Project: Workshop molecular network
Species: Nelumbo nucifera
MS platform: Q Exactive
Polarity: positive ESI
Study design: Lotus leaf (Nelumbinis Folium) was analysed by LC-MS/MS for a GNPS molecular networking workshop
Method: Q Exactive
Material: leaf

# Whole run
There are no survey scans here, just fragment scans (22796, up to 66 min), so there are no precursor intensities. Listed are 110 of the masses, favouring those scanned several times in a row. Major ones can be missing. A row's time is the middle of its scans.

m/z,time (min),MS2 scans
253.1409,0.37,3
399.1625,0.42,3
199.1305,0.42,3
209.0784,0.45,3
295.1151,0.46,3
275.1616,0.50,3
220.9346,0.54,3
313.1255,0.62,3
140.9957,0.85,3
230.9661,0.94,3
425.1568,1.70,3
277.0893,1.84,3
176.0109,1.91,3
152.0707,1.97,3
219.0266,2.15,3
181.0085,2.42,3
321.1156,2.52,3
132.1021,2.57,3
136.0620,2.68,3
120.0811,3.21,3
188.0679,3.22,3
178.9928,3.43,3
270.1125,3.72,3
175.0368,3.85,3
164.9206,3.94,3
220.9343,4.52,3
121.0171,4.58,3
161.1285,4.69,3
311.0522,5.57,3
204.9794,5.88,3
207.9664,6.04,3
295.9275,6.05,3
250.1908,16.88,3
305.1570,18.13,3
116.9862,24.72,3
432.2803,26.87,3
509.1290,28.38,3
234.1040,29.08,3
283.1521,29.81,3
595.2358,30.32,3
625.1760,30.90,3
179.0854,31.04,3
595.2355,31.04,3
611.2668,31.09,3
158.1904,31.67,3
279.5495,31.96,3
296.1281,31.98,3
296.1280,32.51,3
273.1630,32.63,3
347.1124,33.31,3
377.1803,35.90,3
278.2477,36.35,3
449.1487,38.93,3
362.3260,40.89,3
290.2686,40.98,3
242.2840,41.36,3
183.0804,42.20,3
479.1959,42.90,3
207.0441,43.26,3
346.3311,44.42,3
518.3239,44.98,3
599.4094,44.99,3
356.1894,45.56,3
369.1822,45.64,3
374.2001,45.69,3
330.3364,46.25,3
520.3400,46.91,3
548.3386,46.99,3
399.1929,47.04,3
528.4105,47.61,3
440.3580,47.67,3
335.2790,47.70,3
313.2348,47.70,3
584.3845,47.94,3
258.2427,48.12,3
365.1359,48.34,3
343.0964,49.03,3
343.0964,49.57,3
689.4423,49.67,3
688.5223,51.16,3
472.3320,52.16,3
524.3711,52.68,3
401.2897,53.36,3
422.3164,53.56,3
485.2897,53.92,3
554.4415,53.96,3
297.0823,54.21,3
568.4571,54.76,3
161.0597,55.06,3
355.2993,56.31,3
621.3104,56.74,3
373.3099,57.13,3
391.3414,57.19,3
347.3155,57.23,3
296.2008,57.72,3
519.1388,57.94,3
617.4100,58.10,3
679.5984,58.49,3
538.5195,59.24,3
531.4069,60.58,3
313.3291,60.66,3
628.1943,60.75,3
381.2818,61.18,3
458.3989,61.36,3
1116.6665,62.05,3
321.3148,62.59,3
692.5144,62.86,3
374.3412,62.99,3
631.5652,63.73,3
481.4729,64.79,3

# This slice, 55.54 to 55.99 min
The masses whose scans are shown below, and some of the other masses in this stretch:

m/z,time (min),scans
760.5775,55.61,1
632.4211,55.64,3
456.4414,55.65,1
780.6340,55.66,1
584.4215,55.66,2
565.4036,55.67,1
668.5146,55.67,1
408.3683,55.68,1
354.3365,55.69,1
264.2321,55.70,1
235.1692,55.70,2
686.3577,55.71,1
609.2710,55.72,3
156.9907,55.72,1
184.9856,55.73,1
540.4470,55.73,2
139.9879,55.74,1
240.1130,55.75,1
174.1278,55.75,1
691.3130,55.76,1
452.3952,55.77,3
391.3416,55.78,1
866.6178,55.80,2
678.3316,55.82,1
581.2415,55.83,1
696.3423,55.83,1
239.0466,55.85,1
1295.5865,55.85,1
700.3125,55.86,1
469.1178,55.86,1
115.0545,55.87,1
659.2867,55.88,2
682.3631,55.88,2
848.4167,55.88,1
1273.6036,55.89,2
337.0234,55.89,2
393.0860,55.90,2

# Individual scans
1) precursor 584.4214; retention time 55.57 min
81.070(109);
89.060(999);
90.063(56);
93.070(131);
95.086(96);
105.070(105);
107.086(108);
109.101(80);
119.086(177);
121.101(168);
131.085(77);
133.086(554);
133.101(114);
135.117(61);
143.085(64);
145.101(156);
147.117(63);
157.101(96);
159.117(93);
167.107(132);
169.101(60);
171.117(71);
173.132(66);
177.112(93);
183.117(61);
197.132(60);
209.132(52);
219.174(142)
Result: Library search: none. Formula: undetermined. Small ions: 173.132 C13H17+, 171.117 C13H15+, 159.117 C12H15+, 157.101 C12H13+, 147.117 C11H15+, 145.101 C11H13+, 143.085 C11H11+, 135.117 C10H15+, 133.086 C6H13O3+, 131.085 C10H11+, 121.101 C9H13+, 119.086 C9H11+, 109.101 C8H13+, 107.086 C8H11+, 105.070 C8H9+, 95.086 C7H11+, 93.070 C7H9+, 89.060 C4H9O2+, 81.070 C6H9+. Often a marker: 133.086 (polyethylene glycol unit), 89.060 (polyethylene glycol unit); isomers are possible.

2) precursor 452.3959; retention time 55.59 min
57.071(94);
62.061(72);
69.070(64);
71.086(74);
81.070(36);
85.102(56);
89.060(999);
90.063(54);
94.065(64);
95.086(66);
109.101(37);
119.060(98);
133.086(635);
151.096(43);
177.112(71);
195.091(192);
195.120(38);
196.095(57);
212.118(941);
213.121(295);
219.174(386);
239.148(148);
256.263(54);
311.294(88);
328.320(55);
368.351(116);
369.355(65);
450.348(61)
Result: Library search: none. Formula: undetermined. Small ions: 133.086 C6H13O3+, 119.060 C7H7N2+, 95.086 C7H11+, 94.065 C6H8N+, 89.060 C4H9O2+, 85.102 C6H13+, 71.086 C5H11+, 69.070 C5H9+. Often a marker: 133.086 (polyethylene glycol unit), 89.060 (polyethylene glycol unit); isomers are possible.

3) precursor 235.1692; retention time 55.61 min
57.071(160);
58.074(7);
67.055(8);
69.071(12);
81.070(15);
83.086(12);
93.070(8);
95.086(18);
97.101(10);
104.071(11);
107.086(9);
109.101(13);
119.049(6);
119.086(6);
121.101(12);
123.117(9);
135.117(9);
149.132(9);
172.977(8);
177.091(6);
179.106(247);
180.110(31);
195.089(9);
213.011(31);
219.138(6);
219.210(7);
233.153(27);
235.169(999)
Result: [M+H]+ of C15H22O2; a weak lead is 3,5-Ditert-butyl-4-hydroxybenzaldehyde, CC(C)(C)c1cc(C=O)cc(C(C)(C)C)c1O or something close to it.
Ranked candidates for C15H22O2 [M+H]+: 3,5-Ditert-butyl-4-hydroxybenzaldehyde, CC(C)(C)c1cc(C=O)cc(C(C)(C)C)c1O (41%); 3,5-Di-tert-butylsalicylaldehyde, CC(C)(C)c1cc(C=O)c(O)c(C(C)(C)C)c1 (6%); not listed (53%)
Peak formulas, by exact mass: m/z 235.169 C15H23O2+ precursor; m/z 179.106 C11H15O2+; m/z 121.101 C9H13+; m/z 109.101 C8H13+; m/z 97.101 C7H13+; m/z 95.086 C7H11+; m/z 83.086 C6H11+; m/z 81.070 C6H9+; m/z 69.071 C5H9+; m/z 57.071 C4H9+

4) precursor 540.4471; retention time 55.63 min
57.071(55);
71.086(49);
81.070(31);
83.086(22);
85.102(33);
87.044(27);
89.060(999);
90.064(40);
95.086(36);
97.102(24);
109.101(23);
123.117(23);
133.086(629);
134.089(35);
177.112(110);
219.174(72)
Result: Likely formula C28H58O8 ([M+NH4]+, ion C28H62NO8+). Likely class: Organooxygen compounds.
Ranked candidates for C28H58O8 [M+NH4]+: CCCCCCCCCCCCCCOCCOCCOCCOCCOCCOCCOCCO (21%); CCCCCCCCCCCCC(C)OCCOCCOCCOCCOCCOCCOCCO (in silico) (8%); not listed (71%)
Peak formulas, by exact mass: m/z 219.174 C15H23O+; m/z 71.086 C5H11+; m/z 57.071 C4H9+

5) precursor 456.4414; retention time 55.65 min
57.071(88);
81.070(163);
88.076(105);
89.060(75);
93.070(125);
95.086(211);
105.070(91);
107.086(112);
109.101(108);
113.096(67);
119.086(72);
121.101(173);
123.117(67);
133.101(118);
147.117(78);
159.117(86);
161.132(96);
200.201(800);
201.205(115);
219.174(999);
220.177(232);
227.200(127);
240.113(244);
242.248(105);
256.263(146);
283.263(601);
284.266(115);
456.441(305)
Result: Best ion formula, uncertain: C28H58NO3+.
Peak formulas, by exact mass: m/z 456.441 C28H58NO3+ precursor; m/z 283.263 C18H35O2+; m/z 256.263 C16H34NO+; m/z 242.248 C15H32NO+; m/z 227.200 C14H27O2+; m/z 219.174 C15H23O+; m/z 200.201 C12H26NO+; m/z 161.132 C12H17+; m/z 159.117 C12H15+; m/z 147.117 C11H15+; m/z 133.101 C10H13+; m/z 123.117 C9H15+; m/z 121.101 C9H13+; m/z 119.086 C9H11+; m/z 113.096 C7H13O+; m/z 109.101 C8H13+; m/z 107.086 C8H11+; m/z 105.070 C8H9+; m/z 95.086 C7H11+; m/z 93.070 C7H9+; m/z 88.076 C4H10NO+; m/z 81.070 C6H9+; m/z 57.071 C4H9+

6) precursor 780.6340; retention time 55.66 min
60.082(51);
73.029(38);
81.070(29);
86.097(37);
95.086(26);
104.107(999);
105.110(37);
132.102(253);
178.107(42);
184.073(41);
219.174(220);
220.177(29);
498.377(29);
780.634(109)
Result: Best ion formula, uncertain: C46H86NO8+.
Peak formulas, by exact mass: m/z 780.634 C46H86NO8+ precursor; m/z 219.174 C15H23O+; m/z 178.107 C7H16NO4+; m/z 132.102 C6H14NO2+; m/z 104.107 C5H14NO+; m/z 60.082 C3H10N+

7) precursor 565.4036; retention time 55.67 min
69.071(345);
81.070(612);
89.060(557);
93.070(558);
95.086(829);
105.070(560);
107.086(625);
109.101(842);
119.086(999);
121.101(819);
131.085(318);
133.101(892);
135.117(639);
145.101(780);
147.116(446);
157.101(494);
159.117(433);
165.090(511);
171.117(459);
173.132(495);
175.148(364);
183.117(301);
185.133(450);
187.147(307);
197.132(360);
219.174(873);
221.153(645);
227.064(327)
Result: Composition C40H53O2+; not identified further. Likely class: Prenol lipids.
Peak formulas, by exact mass: m/z 221.153 C14H21O2+; m/z 219.174 C15H23O+; m/z 197.132 C15H17+; m/z 185.133 C14H17+; m/z 183.117 C14H15+; m/z 175.148 C13H19+; m/z 173.132 C13H17+; m/z 171.117 C13H15+; m/z 165.090 C10H13O2+; m/z 159.117 C12H15+; m/z 157.101 C12H13+; m/z 147.116 C11H15+; m/z 145.101 C11H13+; m/z 135.117 C10H15+; m/z 133.101 C10H13+; m/z 131.085 C10H11+; m/z 121.101 C9H13+; m/z 119.086 C9H11+; m/z 109.101 C8H13+; m/z 107.086 C8H11+; m/z 105.070 C8H9+; m/z 95.086 C7H11+; m/z 93.070 C7H9+; m/z 81.070 C6H9+; m/z 69.071 C5H9+

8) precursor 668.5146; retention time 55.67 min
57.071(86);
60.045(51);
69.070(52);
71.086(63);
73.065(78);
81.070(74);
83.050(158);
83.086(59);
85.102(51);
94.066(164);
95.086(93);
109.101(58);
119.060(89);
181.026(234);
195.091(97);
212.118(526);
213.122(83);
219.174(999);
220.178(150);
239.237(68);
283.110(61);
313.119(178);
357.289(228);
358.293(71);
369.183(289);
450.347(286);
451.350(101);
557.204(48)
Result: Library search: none. Formula: undetermined. Small ions: 119.060 C7H7N2+, 109.101 C8H13+, 95.086 C7H11+, 94.066 C6H8N+, 85.102 C6H13+, 83.086 C6H11+, 83.050 C5H7O+, 81.070 C6H9+, 73.065 C4H9O+, 71.086 C5H11+, 69.070 C5H9+.

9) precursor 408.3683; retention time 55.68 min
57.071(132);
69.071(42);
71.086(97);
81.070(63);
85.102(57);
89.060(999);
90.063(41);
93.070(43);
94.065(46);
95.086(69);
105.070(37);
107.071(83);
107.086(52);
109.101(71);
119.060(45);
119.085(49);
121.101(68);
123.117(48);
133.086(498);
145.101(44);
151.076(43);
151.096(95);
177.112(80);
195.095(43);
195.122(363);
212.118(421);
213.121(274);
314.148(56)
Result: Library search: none. Formula: undetermined. Small ions: 133.086 C6H13O3+, 121.101 C9H13+, 109.101 C8H13+, 107.086 C8H11+, 107.071 C4H11O3+, 95.086 C7H11+, 89.060 C4H9O2+, 85.102 C6H13+, 81.070 C6H9+. Often a marker: 133.086 (polyethylene glycol unit), 89.060 (polyethylene glycol unit); isomers are possible.

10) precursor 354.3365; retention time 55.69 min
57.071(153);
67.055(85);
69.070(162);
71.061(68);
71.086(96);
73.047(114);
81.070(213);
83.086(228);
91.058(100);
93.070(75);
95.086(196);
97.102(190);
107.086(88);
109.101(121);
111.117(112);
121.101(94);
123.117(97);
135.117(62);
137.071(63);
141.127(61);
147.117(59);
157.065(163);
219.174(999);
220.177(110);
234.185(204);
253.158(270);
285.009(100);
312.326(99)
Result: Likely formula C22H40O2 ([M+NH4]+, ion C22H44NO2+). Some main peaks are unassigned, so the spectrum may be mixed.

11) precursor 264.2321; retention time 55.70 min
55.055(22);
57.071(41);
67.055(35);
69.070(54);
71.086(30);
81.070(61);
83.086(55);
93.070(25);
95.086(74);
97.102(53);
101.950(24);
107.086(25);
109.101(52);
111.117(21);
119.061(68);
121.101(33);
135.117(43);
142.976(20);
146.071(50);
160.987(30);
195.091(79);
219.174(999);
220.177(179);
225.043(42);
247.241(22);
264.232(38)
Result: Composition C17H30NO+; not identified further. Likely class: Benzene and substituted derivatives.
Peak formulas, by exact mass: m/z 264.232 C17H30NO+ precursor; m/z 219.174 C15H23O+; m/z 135.117 C10H15+; m/z 109.101 C8H13+; m/z 97.102 C7H13+; m/z 95.086 C7H11+; m/z 83.086 C6H11+; m/z 81.070 C6H9+; m/z 69.070 C5H9+; m/z 57.071 C4H9+

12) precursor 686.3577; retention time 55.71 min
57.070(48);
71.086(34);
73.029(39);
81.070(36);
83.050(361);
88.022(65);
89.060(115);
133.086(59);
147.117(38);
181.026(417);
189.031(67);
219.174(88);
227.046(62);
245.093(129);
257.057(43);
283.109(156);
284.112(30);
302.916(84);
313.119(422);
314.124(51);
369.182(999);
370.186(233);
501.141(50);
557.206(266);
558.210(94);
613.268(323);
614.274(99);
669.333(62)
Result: Likely formula C34H54O9P2 ([M+NH4]+, ion C34H58NO9P2+).
Peak formulas, by exact mass: m/z 669.333 C34H55O9P2+; m/z 613.268 C30H47O9P2+; m/z 557.206 C26H39O9P2+; m/z 369.182 C19H30O5P+; m/z 313.119 C15H22O5P+; m/z 283.109 C14H20O4P+; m/z 257.057 C11H14O5P+; m/z 245.093 C11H18O4P+; m/z 219.174 C15H23O+; m/z 189.031 C7H10O4P+; m/z 181.026 C5H10O5P+; m/z 83.050 C5H7O+; m/z 57.070 C4H9+

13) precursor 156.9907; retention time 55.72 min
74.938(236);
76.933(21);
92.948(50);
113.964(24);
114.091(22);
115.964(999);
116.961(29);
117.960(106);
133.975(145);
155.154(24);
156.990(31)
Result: Reads as inorganic or metal-containing ion.

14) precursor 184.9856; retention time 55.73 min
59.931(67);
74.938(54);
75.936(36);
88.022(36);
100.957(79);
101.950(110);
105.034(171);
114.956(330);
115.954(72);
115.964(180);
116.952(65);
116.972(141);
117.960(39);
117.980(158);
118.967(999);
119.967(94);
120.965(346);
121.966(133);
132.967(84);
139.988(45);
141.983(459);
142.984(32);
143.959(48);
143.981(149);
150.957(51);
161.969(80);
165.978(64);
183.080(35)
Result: Reads as inorganic or metal-containing ion.

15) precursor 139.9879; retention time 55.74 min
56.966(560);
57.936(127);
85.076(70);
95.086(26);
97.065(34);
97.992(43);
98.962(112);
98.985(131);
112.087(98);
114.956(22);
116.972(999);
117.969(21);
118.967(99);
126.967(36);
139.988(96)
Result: Reads as inorganic or metal-containing ion.

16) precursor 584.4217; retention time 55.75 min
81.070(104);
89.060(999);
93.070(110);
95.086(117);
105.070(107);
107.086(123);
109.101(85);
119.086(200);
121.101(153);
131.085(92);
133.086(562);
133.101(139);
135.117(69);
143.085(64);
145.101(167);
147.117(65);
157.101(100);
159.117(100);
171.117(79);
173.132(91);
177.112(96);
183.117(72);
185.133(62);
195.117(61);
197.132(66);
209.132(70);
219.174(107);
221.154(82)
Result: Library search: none. Formula: undetermined. Small ions: 173.132 C13H17+, 171.117 C13H15+, 159.117 C12H15+, 157.101 C12H13+, 147.117 C11H15+, 145.101 C11H13+, 143.085 C11H11+, 135.117 C10H15+, 133.101 C10H13+, 133.086 C6H13O3+, 131.085 C10H11+, 121.101 C9H13+, 119.086 C9H11+, 109.101 C8H13+, 107.086 C8H11+, 105.070 C8H9+, 95.086 C7H11+, 93.070 C7H9+, 89.060 C4H9O2+, 81.070 C6H9+. Often a marker: 133.086 (polyethylene glycol unit), 89.060 (polyethylene glycol unit); isomers are possible.

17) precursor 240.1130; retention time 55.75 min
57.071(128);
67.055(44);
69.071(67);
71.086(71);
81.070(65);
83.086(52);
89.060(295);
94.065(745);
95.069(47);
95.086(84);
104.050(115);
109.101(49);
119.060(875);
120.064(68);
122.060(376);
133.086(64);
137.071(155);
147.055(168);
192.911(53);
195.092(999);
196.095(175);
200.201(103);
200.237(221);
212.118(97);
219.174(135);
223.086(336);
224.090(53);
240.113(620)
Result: Likely formula C14H13N3O ([M+H]+, ion C14H14N3O+).
Peak formulas, by exact mass: m/z 240.113 C14H14N3O+ precursor; m/z 223.086 C14H11N2O+; m/z 212.118 C13H14N3+; m/z 195.092 C13H11N2+; m/z 147.055 C8H7N2O+; m/z 137.071 C7H9N2O+; m/z 122.060 C7H8NO+; m/z 119.060 C7H7N2+; m/z 104.050 C7H6N+; m/z 94.065 C6H8N+; m/z 81.070 C6H9+; m/z 69.071 C5H9+; m/z 67.055 C5H7+; m/z 57.071 C4H9+

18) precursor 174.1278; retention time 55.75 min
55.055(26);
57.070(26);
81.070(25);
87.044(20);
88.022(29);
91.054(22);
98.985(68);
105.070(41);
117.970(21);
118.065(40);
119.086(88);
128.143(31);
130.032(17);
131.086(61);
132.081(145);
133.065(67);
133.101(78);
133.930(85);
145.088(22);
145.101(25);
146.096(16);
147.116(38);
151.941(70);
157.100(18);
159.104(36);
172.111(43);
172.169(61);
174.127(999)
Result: Composition C12H16N+; not identified further.
Peak formulas, by exact mass: m/z 174.127 C12H16N+ precursor; m/z 159.104 C11H13N+•; m/z 147.116 C11H15+; m/z 146.096 C10H12N+; m/z 145.101 C11H13+; m/z 145.088 C10H11N+•; m/z 133.101 C10H13+; m/z 132.081 C9H10N+; m/z 131.086 C10H11+; m/z 119.086 C9H11+; m/z 118.065 C8H8N+; m/z 105.070 C8H9+; m/z 91.054 C7H7+; m/z 81.070 C6H9+; m/z 57.070 C4H9+; m/z 55.055 C4H7+

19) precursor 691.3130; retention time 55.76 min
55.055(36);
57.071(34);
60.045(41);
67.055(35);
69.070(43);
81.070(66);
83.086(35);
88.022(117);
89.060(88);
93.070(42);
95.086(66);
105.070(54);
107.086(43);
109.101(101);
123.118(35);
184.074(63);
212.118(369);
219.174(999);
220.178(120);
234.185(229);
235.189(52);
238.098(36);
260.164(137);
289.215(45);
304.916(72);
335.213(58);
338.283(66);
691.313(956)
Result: Appears at about the same time as scan 12, and the two masses fit one molecule, C34H54O9P2, as [M+NH4]+ there and [M+Na]+ here. That would make the ion C34H54NaO9P2+.
Peak formulas, by exact mass: m/z 691.313 C34H54NaO9P2+ precursor; m/z 219.174 C15H23O+; m/z 109.101 C8H13+; m/z 107.086 C8H11+; m/z 105.070 C8H9+; m/z 95.086 C7H11+; m/z 93.070 C7H9+; m/z 81.070 C6H9+; m/z 69.070 C5H9+

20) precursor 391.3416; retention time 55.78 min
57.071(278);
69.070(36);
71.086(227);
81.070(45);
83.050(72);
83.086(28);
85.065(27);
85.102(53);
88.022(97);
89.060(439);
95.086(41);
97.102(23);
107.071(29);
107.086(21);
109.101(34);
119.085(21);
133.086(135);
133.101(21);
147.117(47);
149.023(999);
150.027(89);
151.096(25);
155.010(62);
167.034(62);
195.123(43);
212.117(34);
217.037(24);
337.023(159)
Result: Best ion formula, uncertain: C22H47O5+.

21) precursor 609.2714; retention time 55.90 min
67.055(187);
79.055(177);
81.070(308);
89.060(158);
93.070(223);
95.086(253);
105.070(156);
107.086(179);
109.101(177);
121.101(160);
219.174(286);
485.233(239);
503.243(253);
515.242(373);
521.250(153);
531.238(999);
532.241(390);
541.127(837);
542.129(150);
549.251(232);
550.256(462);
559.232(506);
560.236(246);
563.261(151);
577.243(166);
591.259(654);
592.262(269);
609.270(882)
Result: Best ion formula, uncertain: C35H37N4O6+. Likely class: Tetrapyrroles and derivatives.
Peak formulas, by exact mass: m/z 609.270 C35H37N4O6+ precursor; m/z 549.251 C33H33N4O4+; m/z 531.238 C33H31N4O3+; m/z 515.242 C32H35O6+; m/z 219.174 C15H23O+; m/z 121.101 C9H13+; m/z 109.101 C8H13+; m/z 107.086 C8H11+; m/z 105.070 C8H9+; m/z 95.086 C7H11+; m/z 93.070 C7H9+; m/z 81.070 C6H9+; m/z 79.055 C6H7+; m/z 67.055 C5H7+

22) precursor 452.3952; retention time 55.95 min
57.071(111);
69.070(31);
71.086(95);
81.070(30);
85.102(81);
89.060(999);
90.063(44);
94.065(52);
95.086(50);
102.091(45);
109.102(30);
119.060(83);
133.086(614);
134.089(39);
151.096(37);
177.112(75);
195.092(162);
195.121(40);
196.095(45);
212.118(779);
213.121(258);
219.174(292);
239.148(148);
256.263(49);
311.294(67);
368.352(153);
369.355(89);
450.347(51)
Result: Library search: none. Formula: undetermined. Small ions: 133.086 C6H13O3+, 119.060 C7H7N2+, 95.086 C7H11+, 94.065 C6H8N+, 89.060 C4H9O2+, 85.102 C6H13+, 71.086 C5H11+. Often a marker: 133.086 (polyethylene glycol unit), 89.060 (polyethylene glycol unit); isomers are possible.

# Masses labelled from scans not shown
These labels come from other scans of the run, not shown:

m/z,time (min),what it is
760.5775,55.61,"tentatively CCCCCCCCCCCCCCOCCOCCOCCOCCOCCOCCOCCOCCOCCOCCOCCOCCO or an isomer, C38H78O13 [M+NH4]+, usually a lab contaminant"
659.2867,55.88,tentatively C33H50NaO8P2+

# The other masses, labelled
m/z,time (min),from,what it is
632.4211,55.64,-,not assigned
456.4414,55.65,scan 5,tentatively C28H58NO3+
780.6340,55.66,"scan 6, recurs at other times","tentatively C46H86NO8+ (perhaps background, or a peak's tail)"
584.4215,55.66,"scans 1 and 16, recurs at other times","not assigned (perhaps background, or a peak's tail)"
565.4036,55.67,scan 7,C40H53O2+
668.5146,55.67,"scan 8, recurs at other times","not assigned (perhaps background, or a peak's tail)"
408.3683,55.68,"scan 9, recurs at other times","not assigned (perhaps background, or a peak's tail)"
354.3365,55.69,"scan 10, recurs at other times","probably C22H40O2 [M+NH4]+ (the spectrum may be mixed) (perhaps background, or a peak's tail)"
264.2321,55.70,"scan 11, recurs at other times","C17H30NO+ (perhaps background, or a peak's tail)"
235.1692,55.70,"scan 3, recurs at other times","tentatively 3,5-Ditert-butyl-4-hydroxybenzaldehyde or an isomer, C15H22O2 [M+H]+, usually a lab contaminant (perhaps background, or a peak's tail)"
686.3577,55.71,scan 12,probably C34H54O9P2 [M+NH4]+
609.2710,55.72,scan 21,tentatively C35H37N4O6+
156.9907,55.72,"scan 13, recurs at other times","probably an inorganic or metal-containing ion (perhaps background, or a peak's tail)"
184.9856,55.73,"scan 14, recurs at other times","probably an inorganic or metal-containing ion (perhaps background, or a peak's tail)"
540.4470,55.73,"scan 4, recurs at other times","probably C28H58O8 [M+NH4]+ (perhaps background, or a peak's tail)"
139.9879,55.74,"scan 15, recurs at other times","probably an inorganic or metal-containing ion (perhaps background, or a peak's tail)"
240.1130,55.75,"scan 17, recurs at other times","probably C14H13N3O [M+H]+ (perhaps background, or a peak's tail)"
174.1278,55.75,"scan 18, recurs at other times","C12H16N+ (perhaps background, or a peak's tail)"
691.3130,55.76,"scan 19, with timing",probably [M+Na]+ of the molecule that gives 686.3577 (C34H54O9P2)
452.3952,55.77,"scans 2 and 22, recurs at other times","not assigned (perhaps background, or a peak's tail)"
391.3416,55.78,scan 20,tentatively C22H47O5+
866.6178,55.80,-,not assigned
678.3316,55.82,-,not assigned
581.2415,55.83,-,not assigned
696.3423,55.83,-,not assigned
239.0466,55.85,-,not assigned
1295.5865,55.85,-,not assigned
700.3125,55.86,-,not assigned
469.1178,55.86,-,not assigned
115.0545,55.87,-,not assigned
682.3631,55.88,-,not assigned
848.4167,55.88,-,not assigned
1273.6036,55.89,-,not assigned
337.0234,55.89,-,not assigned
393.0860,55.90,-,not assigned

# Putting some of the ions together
- At 55.71 min, 2 masses probably come from one molecule, C34H54O9P2: 686.3577 [M+NH4]+ and 691.3130 [M+Na]+.